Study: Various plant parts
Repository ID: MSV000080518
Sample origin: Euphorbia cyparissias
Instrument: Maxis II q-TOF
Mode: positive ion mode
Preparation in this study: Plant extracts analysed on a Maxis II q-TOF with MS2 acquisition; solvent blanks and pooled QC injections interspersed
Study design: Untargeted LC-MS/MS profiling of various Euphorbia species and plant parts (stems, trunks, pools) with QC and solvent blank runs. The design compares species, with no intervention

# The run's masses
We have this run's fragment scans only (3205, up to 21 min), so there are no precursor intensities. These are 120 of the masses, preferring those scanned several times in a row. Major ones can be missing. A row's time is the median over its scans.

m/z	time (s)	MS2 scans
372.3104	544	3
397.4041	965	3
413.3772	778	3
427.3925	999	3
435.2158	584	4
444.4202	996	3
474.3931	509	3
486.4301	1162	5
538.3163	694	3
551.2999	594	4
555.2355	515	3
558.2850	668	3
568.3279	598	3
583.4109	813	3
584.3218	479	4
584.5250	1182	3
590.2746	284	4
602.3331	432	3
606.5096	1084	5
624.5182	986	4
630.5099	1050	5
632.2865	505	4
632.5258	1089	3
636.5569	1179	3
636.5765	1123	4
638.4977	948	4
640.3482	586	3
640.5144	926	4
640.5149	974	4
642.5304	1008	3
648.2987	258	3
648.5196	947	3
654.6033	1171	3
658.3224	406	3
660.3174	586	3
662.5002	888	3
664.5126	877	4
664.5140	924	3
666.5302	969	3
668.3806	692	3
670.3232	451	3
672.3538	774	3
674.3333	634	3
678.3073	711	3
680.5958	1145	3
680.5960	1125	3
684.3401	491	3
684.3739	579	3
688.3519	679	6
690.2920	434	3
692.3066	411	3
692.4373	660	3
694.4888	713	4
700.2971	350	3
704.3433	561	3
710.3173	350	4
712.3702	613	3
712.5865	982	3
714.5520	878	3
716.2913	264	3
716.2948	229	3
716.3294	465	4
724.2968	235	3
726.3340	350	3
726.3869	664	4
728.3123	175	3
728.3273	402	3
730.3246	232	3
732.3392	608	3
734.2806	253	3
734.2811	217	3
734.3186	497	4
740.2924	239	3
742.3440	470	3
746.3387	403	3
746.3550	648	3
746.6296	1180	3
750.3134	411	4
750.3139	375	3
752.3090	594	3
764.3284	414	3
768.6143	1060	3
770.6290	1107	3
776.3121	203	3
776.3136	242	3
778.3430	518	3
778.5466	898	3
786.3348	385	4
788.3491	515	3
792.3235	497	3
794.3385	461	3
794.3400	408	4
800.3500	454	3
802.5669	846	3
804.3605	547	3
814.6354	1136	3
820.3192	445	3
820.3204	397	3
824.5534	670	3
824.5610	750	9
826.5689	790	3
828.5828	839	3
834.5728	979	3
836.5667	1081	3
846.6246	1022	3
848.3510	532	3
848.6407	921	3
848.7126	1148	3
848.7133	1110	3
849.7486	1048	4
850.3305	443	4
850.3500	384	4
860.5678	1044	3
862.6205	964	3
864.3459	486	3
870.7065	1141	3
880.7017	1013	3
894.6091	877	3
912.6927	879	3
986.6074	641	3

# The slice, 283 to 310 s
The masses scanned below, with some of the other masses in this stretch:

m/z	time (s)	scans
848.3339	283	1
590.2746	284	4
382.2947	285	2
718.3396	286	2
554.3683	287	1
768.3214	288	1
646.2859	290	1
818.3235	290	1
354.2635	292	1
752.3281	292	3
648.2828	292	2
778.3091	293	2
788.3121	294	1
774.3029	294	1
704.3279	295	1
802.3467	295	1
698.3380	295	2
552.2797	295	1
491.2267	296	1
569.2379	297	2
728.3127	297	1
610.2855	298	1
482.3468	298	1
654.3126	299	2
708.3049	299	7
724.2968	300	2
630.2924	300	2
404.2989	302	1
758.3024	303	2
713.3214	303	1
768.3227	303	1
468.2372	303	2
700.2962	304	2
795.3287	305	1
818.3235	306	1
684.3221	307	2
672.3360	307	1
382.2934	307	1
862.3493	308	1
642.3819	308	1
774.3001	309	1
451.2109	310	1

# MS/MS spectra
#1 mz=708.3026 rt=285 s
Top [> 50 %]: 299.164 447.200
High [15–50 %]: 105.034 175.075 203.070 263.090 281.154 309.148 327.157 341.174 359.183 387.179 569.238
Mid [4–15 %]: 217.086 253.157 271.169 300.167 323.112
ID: Ion C38H46NO12+, likely [M+NH4]+ of C38H42O12; structure open.
Assigned peaks:
  569.238: C31H37O10+
  447.200: C24H31O8+
  387.179: C22H27O6+
  359.183: C21H27O5+
  341.174: C21H25O4+
  327.157: C20H23O4+
  323.112: C16H19O7+
  309.148: C20H21O3+
  299.164: C19H23O3+
  281.154: C19H21O2+
  271.169: C18H23O2+
  263.090: C14H15O5+
  253.157: C18H21O+
  217.086: C13H13O3+
  203.070: C12H11O3+
  175.075: C11H11O2+
  105.034: C7H5O+

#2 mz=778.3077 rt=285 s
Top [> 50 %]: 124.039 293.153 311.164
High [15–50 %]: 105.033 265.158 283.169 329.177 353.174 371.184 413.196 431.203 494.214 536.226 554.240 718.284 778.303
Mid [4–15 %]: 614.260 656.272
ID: Ion C41H48NO14+, likely [M+H]+ of C41H47NO14; structure open.
Assigned peaks:
  778.303: C41H48NO14+ precursor
  718.284: C39H44NO12+ loss of C2H4O2
  656.272: C34H42NO12+
  614.260: C32H40NO11+
  536.226: C30H34NO8+
  431.203: C31H27O2+
  413.196: C24H29O6+
  371.184: C22H27O5+
  353.174: C22H25O4+
  311.164: C20H23O3+
  293.153: C20H21O2+
  283.169: C19H23O2+
  265.158: C19H21O+
  124.039: C6H6NO2+
  105.033: C7H5O+
Chance of each structure for C41H47NO14 [M+H]+:
  Kansuinin e, C=C1C(OC(C)=O)C(OC(=O)c2ccccc2)C(OC(=O)c2cccnc2)C(C)(C)C2OC2C(C)C(=O)C2(OC(C)=O)CC(C)C(OC(C)=O)C2C1OC(C)=O (0.10)
  none of these (0.90)

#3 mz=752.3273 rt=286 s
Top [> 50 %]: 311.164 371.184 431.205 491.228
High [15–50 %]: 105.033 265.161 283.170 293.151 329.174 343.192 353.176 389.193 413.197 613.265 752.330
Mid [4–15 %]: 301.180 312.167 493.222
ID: Ion C40H50NO13+, likely [M+NH4]+ of C40H46O13; structure open.
Assigned peaks:
  752.330: C40H50NO13+ precursor
  613.265: C33H41O11+
  493.222: C29H33O7+
  491.228: C26H35O9+
  431.205: C24H31O7+
  413.197: C24H29O6+
  389.193: C22H29O6+
  371.184: C22H27O5+
  353.176: C22H25O4+
  343.192: C21H27O4+
  329.174: C20H25O4+
  311.164: C20H23O3+
  301.180: C19H25O3+
  283.170: C19H23O2+
  265.161: C19H21O+
  105.033: C7H5O+

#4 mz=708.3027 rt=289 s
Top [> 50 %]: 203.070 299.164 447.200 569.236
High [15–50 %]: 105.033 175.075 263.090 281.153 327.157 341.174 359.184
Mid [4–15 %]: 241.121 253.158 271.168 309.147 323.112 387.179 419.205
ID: Ion C38H46NO12+, likely [M+NH4]+ of C38H42O12; structure open.
Assigned peaks:
  569.236: C31H37O10+
  447.200: C24H31O8+
  419.205: C23H31O7+
  387.179: C22H27O6+
  359.184: C21H27O5+
  341.174: C21H25O4+
  327.157: C20H23O4+
  323.112: C16H19O7+
  309.147: C20H21O3+
  299.164: C19H23O3+
  281.153: C19H21O2+
  271.168: C18H23O2+
  263.090: C14H15O5+
  253.158: C18H21O+
  241.121: C16H17O2+
  203.070: C12H11O3+
  175.075: C11H11O2+
  105.033: C7H5O+

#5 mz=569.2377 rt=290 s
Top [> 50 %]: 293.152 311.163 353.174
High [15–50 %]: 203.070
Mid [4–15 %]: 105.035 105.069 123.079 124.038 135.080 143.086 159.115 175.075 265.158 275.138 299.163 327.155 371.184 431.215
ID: Tentative composition C31H37O10+.
Assigned peaks:
  371.184: C22H27O5+
  353.174: C22H25O4+
  311.163: C20H23O3+
  299.163: C19H23O3+
  293.152: C20H21O2+
  265.158: C19H21O+
  203.070: C12H11O3+
  175.075: C11H11O2+
  143.086: C11H11+
  135.080: C9H11O+
  105.069: C8H9+
  105.035: C7H5O+

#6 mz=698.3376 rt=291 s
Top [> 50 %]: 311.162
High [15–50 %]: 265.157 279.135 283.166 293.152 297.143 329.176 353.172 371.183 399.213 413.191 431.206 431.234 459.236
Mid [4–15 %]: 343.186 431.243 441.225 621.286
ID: Ion formula C34H52NO14+; adduct and structure open.
Assigned peaks:
  621.286: C32H45O12+ loss of C2H7NO2
  459.236: C26H35O7+
  441.225: C26H33O6+
  431.243: C25H35O6+
  431.206: C24H31O7+
  371.183: C22H27O5+
  329.176: C20H25O4+
  311.162: C20H23O3+
  293.152: C20H21O2+
  265.157: C19H21O+

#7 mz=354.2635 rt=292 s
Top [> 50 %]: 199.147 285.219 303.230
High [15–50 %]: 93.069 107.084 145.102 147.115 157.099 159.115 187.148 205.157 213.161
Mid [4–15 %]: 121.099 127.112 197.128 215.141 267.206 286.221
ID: Ion formula C20H36NO4+; adduct and structure open.

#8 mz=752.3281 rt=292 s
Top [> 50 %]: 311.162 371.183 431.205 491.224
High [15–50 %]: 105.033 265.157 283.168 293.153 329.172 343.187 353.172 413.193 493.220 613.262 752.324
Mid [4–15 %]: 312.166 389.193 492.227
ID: Ion C40H50NO13+, likely [M+NH4]+ of C40H46O13; structure open.
Assigned peaks:
  752.324: C40H50NO13+ precursor
  613.262: C33H41O11+
  493.220: C29H33O7+
  491.224: C26H35O9+
  431.205: C24H31O7+
  413.193: C24H29O6+
  389.193: C22H29O6+
  371.183: C22H27O5+
  353.172: C22H25O4+
  329.172: C20H25O4+
  311.162: C20H23O3+
  293.153: C20H21O2+
  283.168: C19H23O2+
  265.157: C19H21O+
  105.033: C7H5O+

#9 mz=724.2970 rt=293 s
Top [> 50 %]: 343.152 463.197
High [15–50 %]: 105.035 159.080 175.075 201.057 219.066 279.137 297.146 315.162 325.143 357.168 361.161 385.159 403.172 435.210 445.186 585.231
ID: Ion formula C38H46NO13+; adduct and structure open.
Assigned peaks:
  585.231: C31H37O11+
  463.197: C24H31O9+
  445.186: C24H29O8+
  403.172: C22H27O7+
  385.159: C29H21O+
  361.161: C27H21O+
  357.168: C21H25O5+
  343.152: C20H23O5+
  325.143: C20H21O4+
  315.162: C22H21NO+•
  297.146: C19H21O3+
  279.137: C19H19O2+
  219.066: C12H11O4+
  175.075: C11H11O2+
  159.080: C11H11O+
  105.035: C7H5O+

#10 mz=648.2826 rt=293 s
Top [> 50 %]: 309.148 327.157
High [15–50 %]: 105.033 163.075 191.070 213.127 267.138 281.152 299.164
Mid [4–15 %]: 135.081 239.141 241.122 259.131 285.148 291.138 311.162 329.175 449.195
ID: Tentative composition C33H44NO12+. The selected precursor is its M+2 isotope peak.

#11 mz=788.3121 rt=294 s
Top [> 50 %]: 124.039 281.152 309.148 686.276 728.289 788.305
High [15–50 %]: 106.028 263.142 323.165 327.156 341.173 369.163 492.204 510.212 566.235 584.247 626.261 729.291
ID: Losses from the precursor: C2H4O2 to 728.289, C6H10O5 to 626.261. No confident formula. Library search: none.

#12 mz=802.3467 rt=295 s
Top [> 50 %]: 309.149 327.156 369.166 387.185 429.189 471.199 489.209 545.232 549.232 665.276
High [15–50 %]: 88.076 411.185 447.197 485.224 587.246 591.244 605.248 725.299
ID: Tentative composition C37H56NO18+.
Assigned peaks:
  725.299: C35H49O16+ loss of C2H7NO2
  665.276: C33H45O14+
  591.244: C30H39O12+
  587.246: C23H41NO16+•
  549.232: C28H37O11+
  489.209: C26H33O9+
  485.224: C20H37O13+
  471.199: C26H31O8+
  429.189: C24H29O7+
  411.185: C17H31O11+
  387.185: C15H31O11+
  369.166: C29H21+
  309.149: C20H21O3+

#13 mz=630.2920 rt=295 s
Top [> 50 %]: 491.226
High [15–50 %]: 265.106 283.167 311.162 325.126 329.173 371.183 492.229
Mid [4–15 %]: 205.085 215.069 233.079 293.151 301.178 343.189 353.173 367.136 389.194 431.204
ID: Ion C33H44NO11+, likely [M+NH4]+ of C33H40O11; structure open. Likely class: Prenol lipids.
Assigned peaks:
  491.226: C26H35O9+
  431.204: C24H31O7+
  389.194: C22H29O6+
  371.183: C22H27O5+
  367.136: C18H23O8+
  353.173: C22H25O4+
  343.189: C21H27O4+
  329.173: C20H25O4+
  325.126: C16H21O7+
  311.162: C20H23O3+
  301.178: C19H25O3+
  283.167: C19H23O2+
  265.106: C14H17O5+
  233.079: C13H13O4+
  215.069: C13H11O3+
  205.085: C12H13O3+

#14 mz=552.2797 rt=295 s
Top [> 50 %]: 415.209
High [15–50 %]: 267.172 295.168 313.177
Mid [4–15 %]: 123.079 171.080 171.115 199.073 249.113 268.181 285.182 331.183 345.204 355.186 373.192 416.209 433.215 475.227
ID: Ion C28H42NO10+, likely [M+NH4]+ of C28H38O10; structure open. Likely class: Prenol lipids.
Assigned peaks:
  416.209: C23H30NO6+
  415.209: C24H31O6+
  345.204: C21H29O4+
  295.168: C20H23O2+
  267.172: C19H23O+
  249.113: C14H17O4+
  171.080: C12H11O+
Chance of each structure for C28H38O10 [M+NH4]+:
  C=C1C(OC(C)=O)CC(=O)C(C)(C)C=CC(C)C(=O)C2(OC(C)=O)CC(C)C(OC(C)=O)C2C1OC(C)=O (0.12)
  CC(=O)OC1C(=O)C(C)=CC23OC2(CC(C)C3OC(C)=O)C(OC(C)=O)C(C)C(OC(C)=O)C2C1C2(C)C (0.08)
  none of these (0.80)

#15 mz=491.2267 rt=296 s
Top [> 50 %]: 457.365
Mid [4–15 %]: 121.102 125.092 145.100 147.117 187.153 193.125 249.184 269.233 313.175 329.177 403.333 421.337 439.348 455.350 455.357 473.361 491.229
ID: Low-mass fragments fit 147.117 C11H15+, 121.102 C9H13+. No confident formula. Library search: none.

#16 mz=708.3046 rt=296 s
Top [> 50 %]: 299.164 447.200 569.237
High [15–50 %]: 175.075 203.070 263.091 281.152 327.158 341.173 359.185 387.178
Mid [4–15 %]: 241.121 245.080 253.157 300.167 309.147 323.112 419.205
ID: Ion C38H46NO12+, likely [M+NH4]+ of C38H42O12; structure open.
Assigned peaks:
  569.237: C31H37O10+
  447.200: C24H31O8+
  419.205: C23H31O7+
  387.178: C22H27O6+
  359.185: C21H27O5+
  341.173: C21H25O4+
  327.158: C20H23O4+
  323.112: C16H19O7+
  309.147: C20H21O3+
  299.164: C19H23O3+
  281.152: C19H21O2+
  263.091: C14H15O5+
  253.157: C18H21O+
  245.080: C14H13O4+
  241.121: C16H17O2+
  203.070: C12H11O3+
  175.075: C11H11O2+

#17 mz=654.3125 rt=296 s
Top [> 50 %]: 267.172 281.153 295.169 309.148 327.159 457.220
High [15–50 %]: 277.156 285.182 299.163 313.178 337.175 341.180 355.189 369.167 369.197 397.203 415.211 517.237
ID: Ion formula C32H48NO13+; adduct and structure open. This scan alone may not settle the call.
Assigned peaks:
  457.220: C26H33O7+
  415.211: C24H31O6+
  397.203: C24H29O5+
  355.189: C22H27O4+
  341.180: C14H29O9+
  327.159: C20H23O4+
  313.178: C20H25O3+
  309.148: C20H21O3+
  299.163: C19H23O3+
  295.169: C20H23O2+
  281.153: C19H21O2+

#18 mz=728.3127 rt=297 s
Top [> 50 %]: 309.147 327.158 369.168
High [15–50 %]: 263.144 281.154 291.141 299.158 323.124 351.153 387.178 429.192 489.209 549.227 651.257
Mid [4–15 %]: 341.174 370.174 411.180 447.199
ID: Ion formula C34H50NO16+; adduct and structure open.
Assigned peaks:
  651.257: C31H41NO14+•
  489.209: C26H33O9+
  447.199: C24H31O8+
  429.192: C24H29O7+
  411.180: C24H27O6+
  387.178: C22H27O6+
  369.168: C22H25O5+
  341.174: C21H25O4+
  327.158: C20H23O4+
  309.147: C20H21O3+
  281.154: C19H21O2+
  263.144: C19H19O+

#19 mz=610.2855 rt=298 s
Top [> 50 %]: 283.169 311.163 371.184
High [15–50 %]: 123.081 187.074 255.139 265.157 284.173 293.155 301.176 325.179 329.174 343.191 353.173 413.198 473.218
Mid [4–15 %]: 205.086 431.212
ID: Ion C30H44NO12+, likely [M+NH4]+ of C30H40O12; structure open. Likely class: Prenol lipids.
Assigned peaks:
  473.218: C26H33O8+
  431.212: C17H35O12+
  413.198: C24H29O6+
  371.184: C22H27O5+
  353.173: C22H25O4+
  343.191: C21H27O4+
  329.174: C20H25O4+
  325.179: C21H25O3+
  311.163: C20H23O3+
  293.155: C20H21O2+
  283.169: C19H23O2+
  265.157: C19H21O+
  255.139: C17H19O2+
  205.086: C12H13O3+
  123.081: C8H11O+
Chance of each structure for C30H40O12 [M+NH4]+:
  C=C1C(OC(C)=O)C(OC(C)=O)C(=O)C(C)(C)C=CC(C)C(=O)C2(OC(C)=O)CC(C)C(OC(C)=O)C2C1OC(C)=O (0.06)
  Esulatin B, C=C1C(OC(C)=O)CC(=O)C(C)(C)C=CC(C)C(=O)C2(OC(C)=O)CC(C)(OC(C)=O)C(OC(C)=O)C2C1OC(C)=O (0.06)
  none of these (0.88)

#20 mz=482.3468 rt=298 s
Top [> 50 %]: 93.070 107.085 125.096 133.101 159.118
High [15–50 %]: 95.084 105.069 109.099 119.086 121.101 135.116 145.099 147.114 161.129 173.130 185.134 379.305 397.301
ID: Tentative composition C27H48NO6+. Another ion of the same compound would help confirm this.
Assigned peaks:
  379.305: C20H43O6+
  185.134: C14H17+
  159.118: C12H15+
  135.116: C10H15+
  133.101: C10H13+
  125.096: C8H13O+
  121.101: C9H13+
  119.086: C9H11+
  107.085: C8H11+
  105.069: C8H9+
  95.084: C7H11+
  93.070: C7H9+

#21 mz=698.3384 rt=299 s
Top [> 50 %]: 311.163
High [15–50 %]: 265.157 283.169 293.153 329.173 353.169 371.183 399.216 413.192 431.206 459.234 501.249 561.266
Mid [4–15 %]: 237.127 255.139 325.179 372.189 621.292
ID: Ion formula C34H52NO14+; adduct and structure open.
Assigned peaks:
  621.292: C32H45O12+ loss of C2H7NO2
  561.266: C30H41O10+
  501.249: C28H37O8+
  459.234: C26H35O7+
  431.206: C24H31O7+
  399.216: C24H31O5+
  371.183: C22H27O5+
  329.173: C20H25O4+
  325.179: C21H25O3+
  311.163: C20H23O3+
  293.153: C20H21O2+
  283.169: C19H23O2+
  265.157: C19H21O+
  255.139: C17H19O2+
  237.127: C17H17O+

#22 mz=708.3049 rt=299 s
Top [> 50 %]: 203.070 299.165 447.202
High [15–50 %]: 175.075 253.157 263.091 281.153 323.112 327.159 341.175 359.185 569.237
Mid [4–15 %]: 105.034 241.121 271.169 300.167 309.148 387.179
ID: Ion C38H46NO12+, likely [M+NH4]+ of C38H42O12; structure open.
Assigned peaks:
  569.237: C31H37O10+
  447.202: C24H31O8+
  387.179: C22H27O6+
  359.185: C21H27O5+
  341.175: C21H25O4+
  327.159: C20H23O4+
  323.112: C16H19O7+
  309.148: C20H21O3+
  299.165: C19H23O3+
  281.153: C19H21O2+
  271.169: C18H23O2+
  263.091: C14H15O5+
  253.157: C18H21O+
  241.121: C16H17O2+
  203.070: C12H11O3+
  175.075: C11H11O2+
  105.034: C7H5O+

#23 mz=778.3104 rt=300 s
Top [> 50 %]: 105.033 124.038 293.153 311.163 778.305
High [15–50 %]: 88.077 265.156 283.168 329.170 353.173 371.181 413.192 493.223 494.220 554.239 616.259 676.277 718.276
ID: Ion C41H48NO14+, likely [M+H]+ of C41H47NO14; structure open.
Assigned peaks:
  778.305: C41H48NO14+ precursor
  676.277: C37H42NO11+
  554.239: C30H36NO9+
  493.223: C29H33O7+
  413.192: C31H25O+
  371.181: C29H23+
  353.173: C22H25O4+
  311.163: C20H23O3+
  293.153: C20H21O2+
  283.168: C19H23O2+
  105.033: C7H5O+
Chance of each structure for C41H47NO14 [M+H]+:
  Kansuinin e, C=C1C(OC(C)=O)C(OC(=O)c2ccccc2)C(OC(=O)c2cccnc2)C(C)(C)C2OC2C(C)C(=O)C2(OC(C)=O)CC(C)C(OC(C)=O)C2C1OC(C)=O (0.10)
  none of these (0.90)

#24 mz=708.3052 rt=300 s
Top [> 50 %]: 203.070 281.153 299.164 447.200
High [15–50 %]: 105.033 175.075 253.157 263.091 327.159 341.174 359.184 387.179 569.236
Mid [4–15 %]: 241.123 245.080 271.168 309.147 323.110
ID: Ion C38H46NO12+, likely [M+NH4]+ of C38H42O12; structure open.
Assigned peaks:
  569.236: C31H37O10+
  447.200: C24H31O8+
  387.179: C22H27O6+
  359.184: C21H27O5+
  341.174: C21H25O4+
  327.159: C20H23O4+
  323.110: C16H19O7+
  309.147: C20H21O3+
  299.164: C19H23O3+
  281.153: C19H21O2+
  271.168: C18H23O2+
  263.091: C14H15O5+
  253.157: C18H21O+
  245.080: C14H13O4+
  241.123: C16H17O2+
  203.070: C12H11O3+
  175.075: C11H11O2+
  105.033: C7H5O+

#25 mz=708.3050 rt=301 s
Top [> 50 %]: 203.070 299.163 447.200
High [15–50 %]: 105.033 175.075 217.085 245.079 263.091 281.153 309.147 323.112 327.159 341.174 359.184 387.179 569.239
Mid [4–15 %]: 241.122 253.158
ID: Ion C38H46NO12+, likely [M+NH4]+ of C38H42O12; structure open.
Assigned peaks:
  569.239: C31H37O10+
  447.200: C24H31O8+
  387.179: C22H27O6+
  359.184: C21H27O5+
  341.174: C21H25O4+
  327.159: C20H23O4+
  323.112: C16H19O7+
  309.147: C20H21O3+
  299.163: C19H23O3+
  281.153: C19H21O2+
  263.091: C14H15O5+
  253.158: C18H21O+
  245.079: C14H13O4+
  241.122: C16H17O2+
  217.085: C13H13O3+
  203.070: C12H11O3+
  175.075: C11H11O2+
  105.033: C7H5O+

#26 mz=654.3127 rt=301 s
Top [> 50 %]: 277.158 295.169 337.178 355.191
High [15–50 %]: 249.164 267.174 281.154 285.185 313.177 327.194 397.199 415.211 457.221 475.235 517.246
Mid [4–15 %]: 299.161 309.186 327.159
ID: Ion formula C32H48NO13+; adduct and structure open.
Assigned peaks:
  475.235: C26H35O8+
  457.221: C26H33O7+
  415.211: C24H31O6+
  397.199: C24H29O5+
  355.191: C22H27O4+
  337.178: C22H25O3+
  327.194: C21H27O3+
  327.159: C20H23O4+
  309.186: C21H25O2+
  295.169: C20H23O2+
  285.185: C19H25O2+
  281.154: C19H21O2+
  277.158: C20H21O+
  267.174: C19H23O+
  249.164: C19H21+

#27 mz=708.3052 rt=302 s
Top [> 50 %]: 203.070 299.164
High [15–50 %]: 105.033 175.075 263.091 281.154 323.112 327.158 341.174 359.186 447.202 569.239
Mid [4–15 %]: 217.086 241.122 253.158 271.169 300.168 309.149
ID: Ion C38H46NO12+, likely [M+NH4]+ of C38H42O12; structure open.
Assigned peaks:
  569.239: C31H37O10+
  447.202: C24H31O8+
  359.186: C21H27O5+
  341.174: C21H25O4+
  327.158: C20H23O4+
  323.112: C16H19O7+
  309.149: C20H21O3+
  299.164: C19H23O3+
  281.154: C19H21O2+
  271.169: C18H23O2+
  263.091: C14H15O5+
  253.158: C18H21O+
  241.122: C16H17O2+
  217.086: C13H13O3+
  203.070: C12H11O3+
  175.075: C11H11O2+
  105.033: C7H5O+

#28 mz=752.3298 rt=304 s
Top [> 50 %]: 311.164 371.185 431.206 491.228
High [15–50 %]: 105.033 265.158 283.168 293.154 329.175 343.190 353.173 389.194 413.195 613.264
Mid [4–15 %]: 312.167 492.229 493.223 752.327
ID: Ion C40H50NO13+, likely [M+NH4]+ of C40H46O13; structure open.
Assigned peaks:
  752.327: C40H50NO13+ precursor
  613.264: C33H41O11+
  493.223: C29H33O7+
  491.228: C26H35O9+
  431.206: C24H31O7+
  413.195: C24H29O6+
  389.194: C22H29O6+
  371.185: C22H27O5+
  353.173: C22H25O4+
  343.190: C21H27O4+
  329.175: C20H25O4+
  311.164: C20H23O3+
  293.154: C20H21O2+
  283.168: C19H23O2+
  265.158: C19H21O+
  105.033: C7H5O+

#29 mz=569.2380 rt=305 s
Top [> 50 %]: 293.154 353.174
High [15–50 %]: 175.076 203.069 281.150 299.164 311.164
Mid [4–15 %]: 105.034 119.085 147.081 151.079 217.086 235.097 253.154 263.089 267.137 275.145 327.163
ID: Tentative composition C31H37O10+.
Assigned peaks:
  353.174: C22H25O4+
  327.163: C13H27O9+
  311.164: C20H23O3+
  299.164: C19H23O3+
  293.154: C20H21O2+
  275.145: C20H19O+
  267.137: C18H19O2+
  263.089: C14H15O5+
  235.097: C13H15O4+
  217.086: C13H13O3+
  203.069: C12H11O3+
  175.076: C11H11O2+
  147.081: C10H11O+
  119.085: C9H11+
  105.034: C7H5O+

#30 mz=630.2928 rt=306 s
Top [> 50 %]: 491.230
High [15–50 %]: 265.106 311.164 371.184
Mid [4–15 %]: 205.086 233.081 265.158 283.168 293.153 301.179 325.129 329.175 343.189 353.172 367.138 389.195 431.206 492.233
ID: Ion C33H44NO11+, likely [M+NH4]+ of C33H40O11; structure open. Likely class: Prenol lipids.
Assigned peaks:
  491.230: C26H35O9+
  431.206: C24H31O7+
  389.195: C22H29O6+
  371.184: C22H27O5+
  367.138: C18H23O8+
  353.172: C22H25O4+
  343.189: C21H27O4+
  329.175: C20H25O4+
  325.129: C16H21O7+
  311.164: C20H23O3+
  301.179: C19H25O3+
  293.153: C20H21O2+
  283.168: C19H23O2+
  265.158: C19H21O+
  265.106: C14H17O5+
  233.081: C13H13O4+
  205.086: C12H13O3+

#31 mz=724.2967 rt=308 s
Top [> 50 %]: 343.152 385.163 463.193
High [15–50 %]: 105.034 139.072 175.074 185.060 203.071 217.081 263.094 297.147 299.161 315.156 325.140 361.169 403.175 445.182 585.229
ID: Ion formula C38H46NO13+; adduct and structure open.
Assigned peaks:
  585.229: C31H37O11+
  463.193: C24H31O9+
  403.175: C22H27O7+
  385.163: C22H25O6+
  361.169: C13H29O11+
  343.152: C20H23O5+
  297.147: C19H21O3+
  263.094: C17H13NO2+•
  203.071: C12H11O3+
  185.060: C12H9O2+
  175.074: C11H11O2+
  105.034: C7H5O+

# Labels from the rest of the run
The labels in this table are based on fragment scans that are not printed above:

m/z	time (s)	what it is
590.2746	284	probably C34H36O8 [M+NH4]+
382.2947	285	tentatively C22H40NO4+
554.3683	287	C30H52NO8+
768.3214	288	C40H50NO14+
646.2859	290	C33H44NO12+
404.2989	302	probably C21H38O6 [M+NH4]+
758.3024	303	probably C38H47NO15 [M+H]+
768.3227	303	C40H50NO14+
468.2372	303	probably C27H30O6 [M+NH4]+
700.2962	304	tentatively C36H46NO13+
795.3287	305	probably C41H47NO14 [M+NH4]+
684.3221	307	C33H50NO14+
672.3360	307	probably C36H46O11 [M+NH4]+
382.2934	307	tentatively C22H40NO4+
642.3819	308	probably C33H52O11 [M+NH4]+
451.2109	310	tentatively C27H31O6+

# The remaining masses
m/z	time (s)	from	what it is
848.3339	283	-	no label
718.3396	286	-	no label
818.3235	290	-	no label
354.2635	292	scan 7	probably C20H36NO4+
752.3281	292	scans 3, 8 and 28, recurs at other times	probably C40H46O13 [M+NH4]+ (perhaps background, or a peak's tail)
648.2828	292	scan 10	perhaps an isotope peak of C33H44NO12+
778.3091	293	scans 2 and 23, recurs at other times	probably C41H47NO14 [M+H]+ (perhaps background, or a peak's tail)
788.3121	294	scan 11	no label
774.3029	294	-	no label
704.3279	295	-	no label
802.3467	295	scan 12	tentatively C37H56NO18+
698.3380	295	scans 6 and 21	C34H52NO14+
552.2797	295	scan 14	probably C28H38O10 [M+NH4]+
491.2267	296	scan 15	no label
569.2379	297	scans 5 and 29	tentatively C31H37O10+
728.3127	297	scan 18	C34H50NO16+
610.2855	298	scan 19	probably C30H40O12 [M+NH4]+
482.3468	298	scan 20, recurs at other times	tentatively C27H48NO6+ (perhaps background, or a peak's tail)
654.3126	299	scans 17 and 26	probably C32H48NO13+
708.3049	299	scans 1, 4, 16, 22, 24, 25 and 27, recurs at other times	probably C38H42O12 [M+NH4]+ (perhaps background, or a peak's tail)
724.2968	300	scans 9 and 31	C38H46NO13+
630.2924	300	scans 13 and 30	probably C33H40O11 [M+NH4]+
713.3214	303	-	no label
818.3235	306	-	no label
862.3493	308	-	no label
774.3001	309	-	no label